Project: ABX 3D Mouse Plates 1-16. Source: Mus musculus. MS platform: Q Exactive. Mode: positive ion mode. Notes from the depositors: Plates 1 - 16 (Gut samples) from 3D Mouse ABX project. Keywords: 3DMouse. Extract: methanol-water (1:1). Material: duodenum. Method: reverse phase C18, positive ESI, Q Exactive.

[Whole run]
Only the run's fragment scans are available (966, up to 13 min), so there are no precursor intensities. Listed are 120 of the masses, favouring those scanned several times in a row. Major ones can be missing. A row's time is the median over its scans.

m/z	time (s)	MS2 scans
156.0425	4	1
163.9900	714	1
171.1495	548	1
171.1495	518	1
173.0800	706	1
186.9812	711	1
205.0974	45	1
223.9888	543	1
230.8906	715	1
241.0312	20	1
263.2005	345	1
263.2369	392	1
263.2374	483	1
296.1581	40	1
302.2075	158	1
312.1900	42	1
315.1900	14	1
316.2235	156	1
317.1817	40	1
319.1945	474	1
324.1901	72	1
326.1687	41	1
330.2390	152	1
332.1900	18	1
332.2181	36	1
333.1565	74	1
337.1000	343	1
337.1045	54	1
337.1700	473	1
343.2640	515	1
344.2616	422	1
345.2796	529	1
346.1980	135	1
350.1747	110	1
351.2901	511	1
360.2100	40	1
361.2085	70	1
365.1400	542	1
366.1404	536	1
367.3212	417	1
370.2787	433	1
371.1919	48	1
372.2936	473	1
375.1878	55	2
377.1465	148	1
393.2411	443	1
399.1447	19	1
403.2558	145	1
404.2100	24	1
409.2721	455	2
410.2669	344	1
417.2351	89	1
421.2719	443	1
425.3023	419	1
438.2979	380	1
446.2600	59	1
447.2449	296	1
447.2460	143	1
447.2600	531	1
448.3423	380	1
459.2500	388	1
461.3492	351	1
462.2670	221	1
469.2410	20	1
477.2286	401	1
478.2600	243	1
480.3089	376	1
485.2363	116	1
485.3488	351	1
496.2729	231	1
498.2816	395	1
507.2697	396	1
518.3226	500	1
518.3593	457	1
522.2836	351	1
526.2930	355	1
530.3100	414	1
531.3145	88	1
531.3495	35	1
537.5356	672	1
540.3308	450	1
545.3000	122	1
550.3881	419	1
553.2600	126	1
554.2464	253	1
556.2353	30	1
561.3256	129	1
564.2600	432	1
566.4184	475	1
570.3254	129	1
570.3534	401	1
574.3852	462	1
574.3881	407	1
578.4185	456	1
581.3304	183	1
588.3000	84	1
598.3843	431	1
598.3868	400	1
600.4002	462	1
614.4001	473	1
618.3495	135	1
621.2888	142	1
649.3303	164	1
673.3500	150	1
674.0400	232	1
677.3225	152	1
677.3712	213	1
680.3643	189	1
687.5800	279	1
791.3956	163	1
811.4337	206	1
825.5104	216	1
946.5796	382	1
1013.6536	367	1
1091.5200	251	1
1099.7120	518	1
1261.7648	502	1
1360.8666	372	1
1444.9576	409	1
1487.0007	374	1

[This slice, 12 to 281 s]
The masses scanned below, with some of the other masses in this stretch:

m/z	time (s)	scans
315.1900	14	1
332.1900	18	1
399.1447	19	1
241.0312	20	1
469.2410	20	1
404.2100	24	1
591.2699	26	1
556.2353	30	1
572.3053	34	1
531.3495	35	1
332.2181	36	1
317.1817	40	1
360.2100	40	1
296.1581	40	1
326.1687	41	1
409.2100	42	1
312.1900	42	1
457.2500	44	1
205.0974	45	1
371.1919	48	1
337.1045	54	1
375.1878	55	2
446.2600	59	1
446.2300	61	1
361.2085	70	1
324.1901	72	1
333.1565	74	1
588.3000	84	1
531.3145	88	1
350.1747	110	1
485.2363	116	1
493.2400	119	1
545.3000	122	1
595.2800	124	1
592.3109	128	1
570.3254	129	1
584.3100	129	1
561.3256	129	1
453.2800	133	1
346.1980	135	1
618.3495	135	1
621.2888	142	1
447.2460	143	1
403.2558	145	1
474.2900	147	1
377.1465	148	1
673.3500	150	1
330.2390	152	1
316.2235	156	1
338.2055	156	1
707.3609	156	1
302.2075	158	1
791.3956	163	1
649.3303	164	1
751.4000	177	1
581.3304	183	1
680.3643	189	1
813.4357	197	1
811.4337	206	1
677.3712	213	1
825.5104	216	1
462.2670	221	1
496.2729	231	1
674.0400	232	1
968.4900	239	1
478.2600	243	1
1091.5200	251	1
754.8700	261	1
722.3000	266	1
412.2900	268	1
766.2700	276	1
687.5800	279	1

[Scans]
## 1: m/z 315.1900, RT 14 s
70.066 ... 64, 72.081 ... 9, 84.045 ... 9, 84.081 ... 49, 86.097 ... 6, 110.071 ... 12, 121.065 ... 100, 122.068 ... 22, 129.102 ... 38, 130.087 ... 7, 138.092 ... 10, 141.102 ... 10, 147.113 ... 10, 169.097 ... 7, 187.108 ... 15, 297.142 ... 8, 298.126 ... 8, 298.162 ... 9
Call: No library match. Formula: undetermined. By mass alone: 169.097 C8H13N2O2+, 147.113 C6H15N2O2+, 141.102 C7H13N2O+, 138.092 C8H12NO+, 130.087 C6H12NO2+, 121.065 C8H9O+, 110.071 C5H8N3+, 86.097 C5H12N+, 84.081 C5H10N+, 84.045 C4H6NO+, 72.081 C4H10N+, 70.066 C4H8N+. Possible markers: 84.081 (lysine or pipecolate immonium), 70.066 (proline immonium).

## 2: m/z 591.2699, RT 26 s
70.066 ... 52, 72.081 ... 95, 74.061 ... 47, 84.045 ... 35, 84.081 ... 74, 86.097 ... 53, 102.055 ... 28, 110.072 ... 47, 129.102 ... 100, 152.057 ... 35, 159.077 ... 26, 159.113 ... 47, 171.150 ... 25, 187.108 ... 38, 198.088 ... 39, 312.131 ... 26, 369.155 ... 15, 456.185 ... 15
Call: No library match. Formula: undetermined. By mass alone: 171.150 C9H19N2O+, 159.113 C7H15N2O2+, 159.077 C6H11N2O3+, 110.072 C5H8N3+, 102.055 C4H8NO2+, 86.097 C5H12N+, 84.081 C5H10N+, 84.045 C4H6NO+, 74.061 C3H8NO+, 72.081 C4H10N+, 70.066 C4H8N+. Possible markers: 110.072 (histidine immonium), 86.097 (leucine or isoleucine immonium), 84.081 (lysine or pipecolate immonium).

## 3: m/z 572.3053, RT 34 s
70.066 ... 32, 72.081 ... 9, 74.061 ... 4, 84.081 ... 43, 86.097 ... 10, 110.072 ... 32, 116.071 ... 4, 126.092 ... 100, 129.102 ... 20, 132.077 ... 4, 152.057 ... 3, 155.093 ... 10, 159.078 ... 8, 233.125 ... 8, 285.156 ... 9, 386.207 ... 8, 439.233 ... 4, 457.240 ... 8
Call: Likely formula C24H41N7O9 ([M+H]+, ion C24H42N7O9+). Likely class: Polypeptides. A better scan would help confirm this.
Peak assignments: 70.066 = C4H8N+; 72.081 = C4H10N+; 84.081 = C5H10N+; 86.097 = C5H12N+; 110.072 = C5H8N3+; 126.092 = C7H12NO+; 155.093 = C6H11N4O+; 159.078 = C6H11N2O3+; 233.125 = C8H17N4O4+; 285.156 = C12H21N4O4+; 386.207 = C21H28N3O4+
Candidates for C24H41N7O9 [M+H]+, with the chance of each: CC(C)CC(N)C(=O)NC(CCC(N)=O)C(=O)NC(CCC(N)=O)C(=O)N1CCCC1C(=O)NC(CO)C(=O)O (in silico) (0.15); not listed (0.85)

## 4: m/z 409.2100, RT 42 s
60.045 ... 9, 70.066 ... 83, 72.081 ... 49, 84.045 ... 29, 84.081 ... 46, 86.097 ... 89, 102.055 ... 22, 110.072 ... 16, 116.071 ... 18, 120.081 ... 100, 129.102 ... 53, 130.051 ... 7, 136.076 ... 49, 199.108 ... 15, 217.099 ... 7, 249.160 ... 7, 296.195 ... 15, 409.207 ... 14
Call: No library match. Formula: undetermined. By mass alone: 136.076 C8H10NO+, 120.081 C8H10N+, 116.071 C5H10NO2+, 110.072 C5H8N3+, 102.055 C4H8NO2+, 86.097 C5H12N+, 84.081 C5H10N+, 84.045 C4H6NO+, 72.081 C4H10N+, 70.066 C4H8N+, 60.045 C2H6NO+. Possible markers: 136.076 (tyrosine immonium), 120.081 (phenylalanine immonium), 110.072 (histidine immonium).

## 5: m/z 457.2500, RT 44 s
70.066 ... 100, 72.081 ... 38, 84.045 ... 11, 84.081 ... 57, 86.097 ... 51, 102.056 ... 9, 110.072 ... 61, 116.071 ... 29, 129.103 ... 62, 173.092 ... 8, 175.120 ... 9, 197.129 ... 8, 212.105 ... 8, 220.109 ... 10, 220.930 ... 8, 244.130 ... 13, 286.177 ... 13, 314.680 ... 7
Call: Best ion formula, uncertain: C20H34N5O7+. What was isolated is the M+1 isotope of that ion.

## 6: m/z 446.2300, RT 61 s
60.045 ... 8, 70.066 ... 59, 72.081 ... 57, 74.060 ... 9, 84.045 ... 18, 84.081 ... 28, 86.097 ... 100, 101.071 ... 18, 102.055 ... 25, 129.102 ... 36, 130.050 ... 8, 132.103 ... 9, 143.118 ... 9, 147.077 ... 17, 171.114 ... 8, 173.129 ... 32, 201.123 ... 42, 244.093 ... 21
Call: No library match. Formula: undetermined. By mass alone: 173.129 C8H17N2O2+, 171.114 C8H15N2O2+, 147.077 C5H11N2O3+, 143.118 C7H15N2O+, 132.103 C6H14NO2+, 130.050 C5H8NO3+, 102.055 C4H8NO2+, 101.071 C4H9N2O+, 86.097 C5H12N+, 84.081 C5H10N+, 84.045 C4H6NO+, 74.060 C3H8NO+, 72.081 C4H10N+, 70.066 C4H8N+, 60.045 C2H6NO+. Possible markers: 86.097 (leucine or isoleucine immonium), 84.081 (lysine or pipecolate immonium), 84.045 (glutamate or glutamine fragment).

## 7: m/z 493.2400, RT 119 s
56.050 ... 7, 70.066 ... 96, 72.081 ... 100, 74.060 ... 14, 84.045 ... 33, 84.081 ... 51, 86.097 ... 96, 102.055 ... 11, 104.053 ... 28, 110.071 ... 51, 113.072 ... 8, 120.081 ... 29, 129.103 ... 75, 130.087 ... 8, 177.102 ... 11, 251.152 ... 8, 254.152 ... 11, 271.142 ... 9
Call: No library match. Formula: undetermined. By mass alone: 130.087 C6H12NO2+, 120.081 C8H10N+, 110.071 C5H8N3+, 102.055 C4H8NO2+, 86.097 C5H12N+, 84.081 C5H10N+, 84.045 C4H6NO+, 74.060 C3H8NO+, 72.081 C4H10N+, 70.066 C4H8N+, 56.050 C3H6N+. Possible markers: 120.081 (phenylalanine immonium), 110.071 (histidine immonium), 86.097 (leucine or isoleucine immonium).

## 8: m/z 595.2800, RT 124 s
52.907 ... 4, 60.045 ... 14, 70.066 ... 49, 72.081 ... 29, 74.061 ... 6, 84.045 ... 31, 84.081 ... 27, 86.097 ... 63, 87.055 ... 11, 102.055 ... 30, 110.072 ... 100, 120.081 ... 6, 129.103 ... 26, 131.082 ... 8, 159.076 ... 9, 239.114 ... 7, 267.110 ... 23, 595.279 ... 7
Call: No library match. Candidate ion formulas, none certain: C28H43N4O8S+, score 0.09. By mass alone: 159.076 C6H11N2O3+, 131.082 C5H11N2O2+, 120.081 C8H10N+, 110.072 C5H8N3+, 102.055 C4H8NO2+, 87.055 C3H7N2O+, 86.097 C5H12N+, 84.081 C5H10N+, 84.045 C4H6NO+, 72.081 C4H10N+, 70.066 C4H8N+, 60.045 C2H6NO+. Possible markers: 110.072 (histidine immonium), 86.097 (leucine or isoleucine immonium), 84.081 (lysine or pipecolate immonium).

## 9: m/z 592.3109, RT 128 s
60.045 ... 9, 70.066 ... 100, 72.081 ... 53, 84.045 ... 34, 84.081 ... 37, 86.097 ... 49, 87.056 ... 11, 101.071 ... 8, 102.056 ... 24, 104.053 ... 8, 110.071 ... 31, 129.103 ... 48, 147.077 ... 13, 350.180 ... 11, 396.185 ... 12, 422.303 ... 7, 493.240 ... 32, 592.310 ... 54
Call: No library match. Formula: undetermined. By mass alone: 147.077 C5H11N2O3+, 110.071 C5H8N3+, 102.056 C4H8NO2+, 101.071 C4H9N2O+, 87.056 C3H7N2O+, 86.097 C5H12N+, 84.081 C5H10N+, 84.045 C4H6NO+, 72.081 C4H10N+, 70.066 C4H8N+, 60.045 C2H6NO+. Possible markers: 110.071 (histidine immonium), 86.097 (leucine or isoleucine immonium), 84.081 (lysine or pipecolate immonium).

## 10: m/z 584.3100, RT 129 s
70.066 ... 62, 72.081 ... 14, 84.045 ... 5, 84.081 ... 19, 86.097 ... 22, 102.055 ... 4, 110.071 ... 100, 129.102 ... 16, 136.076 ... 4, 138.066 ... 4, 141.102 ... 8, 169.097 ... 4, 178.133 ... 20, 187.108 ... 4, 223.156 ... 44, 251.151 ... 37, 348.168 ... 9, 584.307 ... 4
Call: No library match. Formula: undetermined. By mass alone: 141.102 C7H13N2O+, 110.071 C5H8N3+, 86.097 C5H12N+, 84.081 C5H10N+, 84.045 C4H6NO+, 72.081 C4H10N+, 70.066 C4H8N+. Possible markers: 110.071 (histidine immonium), 86.097 (leucine or isoleucine immonium), 84.081 (lysine or pipecolate immonium).

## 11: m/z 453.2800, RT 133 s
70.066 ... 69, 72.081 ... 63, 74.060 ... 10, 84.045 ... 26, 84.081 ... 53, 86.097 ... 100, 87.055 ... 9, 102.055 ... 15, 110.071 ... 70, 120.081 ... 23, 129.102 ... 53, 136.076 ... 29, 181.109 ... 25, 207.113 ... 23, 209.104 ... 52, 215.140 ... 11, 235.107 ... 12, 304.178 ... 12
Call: Likely formula C21H36N6O5 ([M+H]+, ion C21H37N6O5+). Likely class: Polypeptides.
Peak assignments: 70.066 = C4H8N+; 72.081 = C4H10N+; 74.060 = C3H8NO+; 84.045 = C4H6NO+; 84.081 = C5H10N+; 86.097 = C5H12N+; 87.055 = C3H7N2O+; 102.055 = C4H8NO2+; 110.071 = C5H8N3+; 120.081 = C8H10N+; 136.076 = C8H10NO+; 181.109 = C8H13N4O+; 207.113 = C11H15N2O2+; 209.104 = C9H13N4O2+; 215.140 = C10H19N2O3+; 235.107 = C10H13N5O2+•; 304.178 = C15H22N5O2+

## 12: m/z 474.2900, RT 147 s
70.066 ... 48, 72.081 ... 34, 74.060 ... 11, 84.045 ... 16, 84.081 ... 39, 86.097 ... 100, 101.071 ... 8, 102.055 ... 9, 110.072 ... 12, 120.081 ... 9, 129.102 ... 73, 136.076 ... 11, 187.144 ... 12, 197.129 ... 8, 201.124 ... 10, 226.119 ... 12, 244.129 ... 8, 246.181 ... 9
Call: Best ion formula, uncertain: C21H40N5O7+.
Peak assignments: 70.066 = C4H8N+; 72.081 = C4H10N+; 74.060 = C3H8NO+; 84.045 = C4H6NO+; 84.081 = C5H10N+; 86.097 = C5H12N+; 101.071 = C4H9N2O+; 102.055 = C4H8NO2+; 110.072 = C5H8N3+; 120.081 = C8H10N+; 136.076 = C8H10NO+; 187.144 = C9H19N2O2+; 197.129 = C10H17N2O2+; 201.124 = C9H17N2O3+; 226.119 = C10H16N3O3+; 244.129 = C10H18N3O4+; 246.181 = C11H24N3O3+

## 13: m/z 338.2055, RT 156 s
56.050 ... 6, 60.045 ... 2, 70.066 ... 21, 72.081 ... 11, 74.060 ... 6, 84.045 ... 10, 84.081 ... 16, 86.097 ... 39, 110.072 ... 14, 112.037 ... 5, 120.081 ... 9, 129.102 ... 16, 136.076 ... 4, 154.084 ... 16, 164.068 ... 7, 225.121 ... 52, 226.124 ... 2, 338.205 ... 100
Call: Likely formula C15H29N3O4 ([M+Na]+, ion C15H29N3NaO4+).
Peak assignments: 56.050 = C3H6N+; 70.066 = C4H8N+; 72.081 = C4H10N+; 74.060 = C3H8NO+; 84.045 = C4H6NO+; 84.081 = C5H10N+; 86.097 = C5H12N+; 110.072 = C5H8N3+; 112.037 = C3H7NNaO2+; 120.081 = C8H10N+; 136.076 = C8H10NO+; 154.084 = C6H13NNaO2+; 225.121 = C9H18N2NaO3+; 338.205 = precursor

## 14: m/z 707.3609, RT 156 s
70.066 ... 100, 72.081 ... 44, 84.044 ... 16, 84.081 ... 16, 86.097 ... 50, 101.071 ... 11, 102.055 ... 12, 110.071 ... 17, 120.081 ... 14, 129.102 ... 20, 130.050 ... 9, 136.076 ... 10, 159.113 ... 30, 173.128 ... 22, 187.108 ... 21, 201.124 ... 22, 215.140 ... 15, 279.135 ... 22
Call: Best ion formula, uncertain: C31H52N6NaO11+. Another ion of the same compound would help confirm this.
Peak assignments: 70.066 = C4H8N+; 72.081 = C4H10N+; 84.044 = C4H6NO+; 84.081 = C5H10N+; 86.097 = C5H12N+; 101.071 = C4H9N2O+; 102.055 = C4H8NO2+; 110.071 = C5H8N3+; 120.081 = C8H10N+; 130.050 = C5H8NO3+; 136.076 = C8H10NO+; 159.113 = C7H15N2O2+; 173.128 = C8H17N2O2+; 187.108 = C8H15N2O3+; 201.124 = C9H17N2O3+; 215.140 = C10H19N2O3+

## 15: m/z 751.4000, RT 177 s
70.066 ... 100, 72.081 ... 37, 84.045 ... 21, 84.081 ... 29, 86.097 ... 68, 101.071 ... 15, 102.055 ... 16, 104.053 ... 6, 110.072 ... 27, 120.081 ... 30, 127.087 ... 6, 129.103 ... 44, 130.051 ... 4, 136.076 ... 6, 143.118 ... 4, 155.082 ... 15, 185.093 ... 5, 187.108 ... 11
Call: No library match. Formula: undetermined. By mass alone: 155.082 C7H11N2O2+, 136.076 C8H10NO+, 127.087 C6H11N2O+, 120.081 C8H10N+, 110.072 C5H8N3+, 102.055 C4H8NO2+, 101.071 C4H9N2O+, 86.097 C5H12N+, 84.081 C5H10N+, 84.045 C4H6NO+, 72.081 C4H10N+, 70.066 C4H8N+. Possible markers: 120.081 (phenylalanine immonium), 110.072 (histidine immonium), 86.097 (leucine or isoleucine immonium).

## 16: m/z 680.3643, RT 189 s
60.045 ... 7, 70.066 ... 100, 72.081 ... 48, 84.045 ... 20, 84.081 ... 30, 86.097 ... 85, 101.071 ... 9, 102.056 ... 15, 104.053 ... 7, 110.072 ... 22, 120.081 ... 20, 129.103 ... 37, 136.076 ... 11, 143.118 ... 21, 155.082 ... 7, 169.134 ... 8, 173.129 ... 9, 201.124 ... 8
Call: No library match. Formula: undetermined. By mass alone: 173.129 C8H17N2O2+, 169.134 C9H17N2O+, 155.082 C7H11N2O2+, 143.118 C7H15N2O+, 136.076 C8H10NO+, 120.081 C8H10N+, 110.072 C5H8N3+, 102.056 C4H8NO2+, 101.071 C4H9N2O+, 86.097 C5H12N+, 84.081 C5H10N+, 84.045 C4H6NO+, 72.081 C4H10N+, 70.066 C4H8N+, 60.045 C2H6NO+. Possible markers: 120.081 (phenylalanine immonium), 110.072 (histidine immonium), 86.097 (leucine or isoleucine immonium).

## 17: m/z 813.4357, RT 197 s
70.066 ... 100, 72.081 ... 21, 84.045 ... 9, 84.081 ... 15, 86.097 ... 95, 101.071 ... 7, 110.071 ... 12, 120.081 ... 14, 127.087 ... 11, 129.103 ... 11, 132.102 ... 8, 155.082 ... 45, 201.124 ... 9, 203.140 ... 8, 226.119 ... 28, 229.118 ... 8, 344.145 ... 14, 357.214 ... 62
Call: Best ion formula, uncertain: C36H61N8O13+.
Peak assignments: 70.066 = C4H8N+; 72.081 = C4H10N+; 84.045 = C4H6NO+; 84.081 = C5H10N+; 86.097 = C5H12N+; 101.071 = C4H9N2O+; 110.071 = C5H8N3+; 120.081 = C8H10N+; 127.087 = C6H11N2O+; 132.102 = C6H14NO2+; 155.082 = C7H11N2O2+; 201.124 = C9H17N2O3+; 203.140 = C9H19N2O3+; 226.119 = C10H16N3O3+; 229.118 = C10H17N2O4+

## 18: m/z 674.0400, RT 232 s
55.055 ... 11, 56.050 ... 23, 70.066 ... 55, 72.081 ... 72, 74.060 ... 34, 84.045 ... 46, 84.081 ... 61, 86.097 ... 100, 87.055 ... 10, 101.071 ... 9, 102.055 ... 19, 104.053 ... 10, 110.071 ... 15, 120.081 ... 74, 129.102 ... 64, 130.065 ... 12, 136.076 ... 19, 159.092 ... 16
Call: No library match. Formula: undetermined. By mass alone: 159.092 C10H11N2+, 136.076 C8H10NO+, 130.065 C9H8N+, 120.081 C8H10N+, 110.071 C5H8N3+, 102.055 C4H8NO2+, 101.071 C4H9N2O+, 87.055 C3H7N2O+, 86.097 C5H12N+, 84.081 C5H10N+, 84.045 C4H6NO+, 74.060 C3H8NO+, 72.081 C4H10N+, 70.066 C4H8N+, 56.050 C3H6N+, 55.055 C4H7+. Possible markers: 159.092 (tryptophan immonium), 136.076 (tyrosine immonium), 120.081 (phenylalanine immonium).

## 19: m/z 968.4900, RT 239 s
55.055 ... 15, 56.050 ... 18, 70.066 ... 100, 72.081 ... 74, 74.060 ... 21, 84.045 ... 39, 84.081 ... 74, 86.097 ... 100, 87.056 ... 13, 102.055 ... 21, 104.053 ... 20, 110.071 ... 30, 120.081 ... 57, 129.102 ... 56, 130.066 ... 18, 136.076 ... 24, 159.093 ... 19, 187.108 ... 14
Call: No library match. Formula: undetermined. By mass alone: 159.093 C10H11N2+, 136.076 C8H10NO+, 130.066 C9H8N+, 120.081 C8H10N+, 110.071 C5H8N3+, 102.055 C4H8NO2+, 87.056 C3H7N2O+, 86.097 C5H12N+, 84.081 C5H10N+, 84.045 C4H6NO+, 74.060 C3H8NO+, 72.081 C4H10N+, 70.066 C4H8N+, 56.050 C3H6N+, 55.055 C4H7+. Possible markers: 159.093 (tryptophan immonium), 136.076 (tyrosine immonium), 130.066 (indole methylene).

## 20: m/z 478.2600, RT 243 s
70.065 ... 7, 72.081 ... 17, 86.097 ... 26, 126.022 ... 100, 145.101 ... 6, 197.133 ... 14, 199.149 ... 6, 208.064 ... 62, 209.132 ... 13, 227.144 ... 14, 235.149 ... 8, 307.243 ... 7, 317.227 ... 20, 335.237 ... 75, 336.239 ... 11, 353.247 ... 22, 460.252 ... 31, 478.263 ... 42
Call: The ion is C26H40NO5S+. Likely class: Steroids and steroid derivatives.
Peak assignments: 70.065 = C4H8N+; 72.081 = C4H10N+; 86.097 = C5H12N+; 126.022 = C2H8NO3S+; 145.101 = C11H13+; 197.133 = C15H17+; 199.149 = C15H19+; 208.064 = C7H14NO4S+; 209.132 = C16H17+; 227.144 = C16H19O+; 235.149 = C18H19+; 307.243 = C23H31+; 317.227 = C24H29+; 335.237 = C24H31O+; 353.247 = C24H33O2+; 460.252 = C26H38NO4S+; 478.263 = precursor
Candidates for C26H43NO7S [M+H-2H2O]+, with the chance of each: 7-oxo-taurodeoxycholate, CC(CCC(=O)NCCS(=O)(=O)O)C1CCC2C3C(=O)CC4CC(O)CCC4(C)C3CC(O)C12C (0.12); not listed (0.88)

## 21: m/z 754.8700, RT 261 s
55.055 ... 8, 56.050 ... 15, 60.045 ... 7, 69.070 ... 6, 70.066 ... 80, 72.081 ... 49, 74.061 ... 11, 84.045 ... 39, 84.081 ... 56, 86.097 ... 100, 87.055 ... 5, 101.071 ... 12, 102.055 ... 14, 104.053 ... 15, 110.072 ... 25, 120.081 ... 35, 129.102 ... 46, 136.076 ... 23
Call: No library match. Formula: undetermined. By mass alone: 136.076 C8H10NO+, 120.081 C8H10N+, 110.072 C5H8N3+, 102.055 C4H8NO2+, 101.071 C4H9N2O+, 87.055 C3H7N2O+, 86.097 C5H12N+, 84.081 C5H10N+, 84.045 C4H6NO+, 74.061 C3H8NO+, 72.081 C4H10N+, 70.066 C4H8N+, 69.070 C5H9+, 60.045 C2H6NO+, 56.050 C3H6N+, 55.055 C4H7+. Possible markers: 136.076 (tyrosine immonium), 120.081 (phenylalanine immonium), 110.072 (histidine immonium).

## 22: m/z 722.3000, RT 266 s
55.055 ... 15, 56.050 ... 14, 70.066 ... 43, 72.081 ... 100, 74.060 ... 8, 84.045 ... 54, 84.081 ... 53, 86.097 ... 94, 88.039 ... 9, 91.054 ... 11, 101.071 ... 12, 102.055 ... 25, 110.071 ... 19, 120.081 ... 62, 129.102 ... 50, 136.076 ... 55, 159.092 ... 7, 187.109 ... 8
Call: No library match. Formula: undetermined. By mass alone: 159.092 C10H11N2+, 136.076 C8H10NO+, 120.081 C8H10N+, 110.071 C5H8N3+, 102.055 C4H8NO2+, 101.071 C4H9N2O+, 91.054 C7H7+, 88.039 C3H6NO2+, 86.097 C5H12N+, 84.081 C5H10N+, 84.045 C4H6NO+, 74.060 C3H8NO+, 72.081 C4H10N+, 70.066 C4H8N+, 56.050 C3H6N+, 55.055 C4H7+. Possible markers: 136.076 (tyrosine immonium), 120.081 (phenylalanine immonium), 110.071 (histidine immonium).

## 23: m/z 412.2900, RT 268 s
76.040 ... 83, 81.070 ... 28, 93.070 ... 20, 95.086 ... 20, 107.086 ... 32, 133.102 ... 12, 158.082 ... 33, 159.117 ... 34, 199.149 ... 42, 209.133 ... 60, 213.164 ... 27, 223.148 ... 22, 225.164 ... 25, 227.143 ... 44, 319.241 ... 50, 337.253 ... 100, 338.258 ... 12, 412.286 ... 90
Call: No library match. Formula: undetermined. By mass alone: 159.117 C12H15+, 158.082 C7H12NO3+, 133.102 C10H13+, 107.086 C8H11+, 95.086 C7H11+, 93.070 C7H9+, 81.070 C6H9+, 76.040 C2H6NO2+.

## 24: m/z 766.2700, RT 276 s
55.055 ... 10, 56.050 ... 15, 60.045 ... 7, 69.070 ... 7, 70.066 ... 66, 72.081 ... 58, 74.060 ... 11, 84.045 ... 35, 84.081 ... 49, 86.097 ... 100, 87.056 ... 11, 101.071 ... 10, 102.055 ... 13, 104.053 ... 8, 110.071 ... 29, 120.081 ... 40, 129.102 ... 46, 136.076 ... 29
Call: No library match. Formula: undetermined. By mass alone: 136.076 C8H10NO+, 120.081 C8H10N+, 110.071 C5H8N3+, 102.055 C4H8NO2+, 101.071 C4H9N2O+, 87.056 C3H7N2O+, 86.097 C5H12N+, 84.081 C5H10N+, 84.045 C4H6NO+, 74.060 C3H8NO+, 72.081 C4H10N+, 70.066 C4H8N+, 69.070 C5H9+, 60.045 C2H6NO+, 56.050 C3H6N+, 55.055 C4H7+. Possible markers: 136.076 (tyrosine immonium), 120.081 (phenylalanine immonium), 110.071 (histidine immonium).

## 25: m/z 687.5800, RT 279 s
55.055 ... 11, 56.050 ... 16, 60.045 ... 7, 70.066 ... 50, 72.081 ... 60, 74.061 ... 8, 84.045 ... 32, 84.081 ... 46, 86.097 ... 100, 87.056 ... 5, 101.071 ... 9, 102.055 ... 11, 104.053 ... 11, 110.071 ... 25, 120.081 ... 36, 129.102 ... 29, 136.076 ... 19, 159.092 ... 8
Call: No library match. Formula: undetermined. By mass alone: 159.092 C10H11N2+, 136.076 C8H10NO+, 120.081 C8H10N+, 110.071 C5H8N3+, 102.055 C4H8NO2+, 101.071 C4H9N2O+, 86.097 C5H12N+, 84.081 C5H10N+, 84.045 C4H6NO+, 74.061 C3H8NO+, 72.081 C4H10N+, 70.066 C4H8N+, 60.045 C2H6NO+, 56.050 C3H6N+, 55.055 C4H7+. Possible markers: 136.076 (tyrosine immonium), 120.081 (phenylalanine immonium), 110.071 (histidine immonium).

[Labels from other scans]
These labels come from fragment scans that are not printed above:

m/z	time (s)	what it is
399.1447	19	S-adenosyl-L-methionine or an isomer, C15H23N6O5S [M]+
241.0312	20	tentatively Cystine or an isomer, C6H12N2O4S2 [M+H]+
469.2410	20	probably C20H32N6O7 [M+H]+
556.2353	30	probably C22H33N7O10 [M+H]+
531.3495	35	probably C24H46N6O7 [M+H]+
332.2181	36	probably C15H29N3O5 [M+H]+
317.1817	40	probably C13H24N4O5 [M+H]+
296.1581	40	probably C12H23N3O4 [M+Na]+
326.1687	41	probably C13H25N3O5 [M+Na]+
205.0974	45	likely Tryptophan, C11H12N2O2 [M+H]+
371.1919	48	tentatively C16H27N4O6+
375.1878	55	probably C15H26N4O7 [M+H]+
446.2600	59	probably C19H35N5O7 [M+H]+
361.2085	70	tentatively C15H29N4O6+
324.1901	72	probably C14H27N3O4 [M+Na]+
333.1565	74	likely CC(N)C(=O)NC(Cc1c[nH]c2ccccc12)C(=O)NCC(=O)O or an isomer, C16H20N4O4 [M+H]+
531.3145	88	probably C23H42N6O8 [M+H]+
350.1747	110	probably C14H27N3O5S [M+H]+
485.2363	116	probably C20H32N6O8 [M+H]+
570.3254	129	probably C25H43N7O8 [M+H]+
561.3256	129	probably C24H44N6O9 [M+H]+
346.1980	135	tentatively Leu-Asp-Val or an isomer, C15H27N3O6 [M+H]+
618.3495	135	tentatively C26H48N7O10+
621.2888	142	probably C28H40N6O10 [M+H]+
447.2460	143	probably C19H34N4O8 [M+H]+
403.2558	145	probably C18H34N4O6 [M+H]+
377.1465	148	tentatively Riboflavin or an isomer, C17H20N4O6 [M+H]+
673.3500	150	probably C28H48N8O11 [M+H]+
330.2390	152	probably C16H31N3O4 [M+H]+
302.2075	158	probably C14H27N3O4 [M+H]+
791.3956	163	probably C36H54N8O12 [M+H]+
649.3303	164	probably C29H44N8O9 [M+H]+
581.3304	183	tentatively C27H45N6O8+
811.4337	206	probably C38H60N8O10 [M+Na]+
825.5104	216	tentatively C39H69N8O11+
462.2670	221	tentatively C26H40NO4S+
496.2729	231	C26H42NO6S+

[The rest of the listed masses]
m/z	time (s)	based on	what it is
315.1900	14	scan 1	unassigned
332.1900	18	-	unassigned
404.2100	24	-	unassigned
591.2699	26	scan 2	unassigned
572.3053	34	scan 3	probably C24H41N7O9 [M+H]+
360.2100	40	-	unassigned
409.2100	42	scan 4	unassigned
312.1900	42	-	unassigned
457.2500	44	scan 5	perhaps an isotope peak of C20H34N5O7+
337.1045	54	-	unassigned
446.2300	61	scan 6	unassigned
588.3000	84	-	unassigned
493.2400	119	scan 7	unassigned
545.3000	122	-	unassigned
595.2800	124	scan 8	unassigned
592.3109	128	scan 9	unassigned
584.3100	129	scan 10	unassigned
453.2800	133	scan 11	probably C21H36N6O5 [M+H]+
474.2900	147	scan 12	tentatively C21H40N5O7+
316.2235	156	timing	probably [M+H]+ of the molecule that gives 338.2055 (C15H29N3O4)
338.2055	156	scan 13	probably C15H29N3O4 [M+Na]+
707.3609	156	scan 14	tentatively C31H52N6NaO11+
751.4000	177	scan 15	unassigned
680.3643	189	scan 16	unassigned
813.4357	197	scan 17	tentatively C36H61N8O13+
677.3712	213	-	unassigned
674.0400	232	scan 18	unassigned
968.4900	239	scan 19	unassigned
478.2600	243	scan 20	C26H40NO5S+
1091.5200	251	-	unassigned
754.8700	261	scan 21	unassigned
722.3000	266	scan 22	unassigned
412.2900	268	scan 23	unassigned
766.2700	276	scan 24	unassigned
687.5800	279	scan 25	unassigned

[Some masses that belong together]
- At 156 s, 2 masses probably come from one molecule, C15H29N3O4: 338.2055 [M+Na]+ and 316.2235 [M+H]+.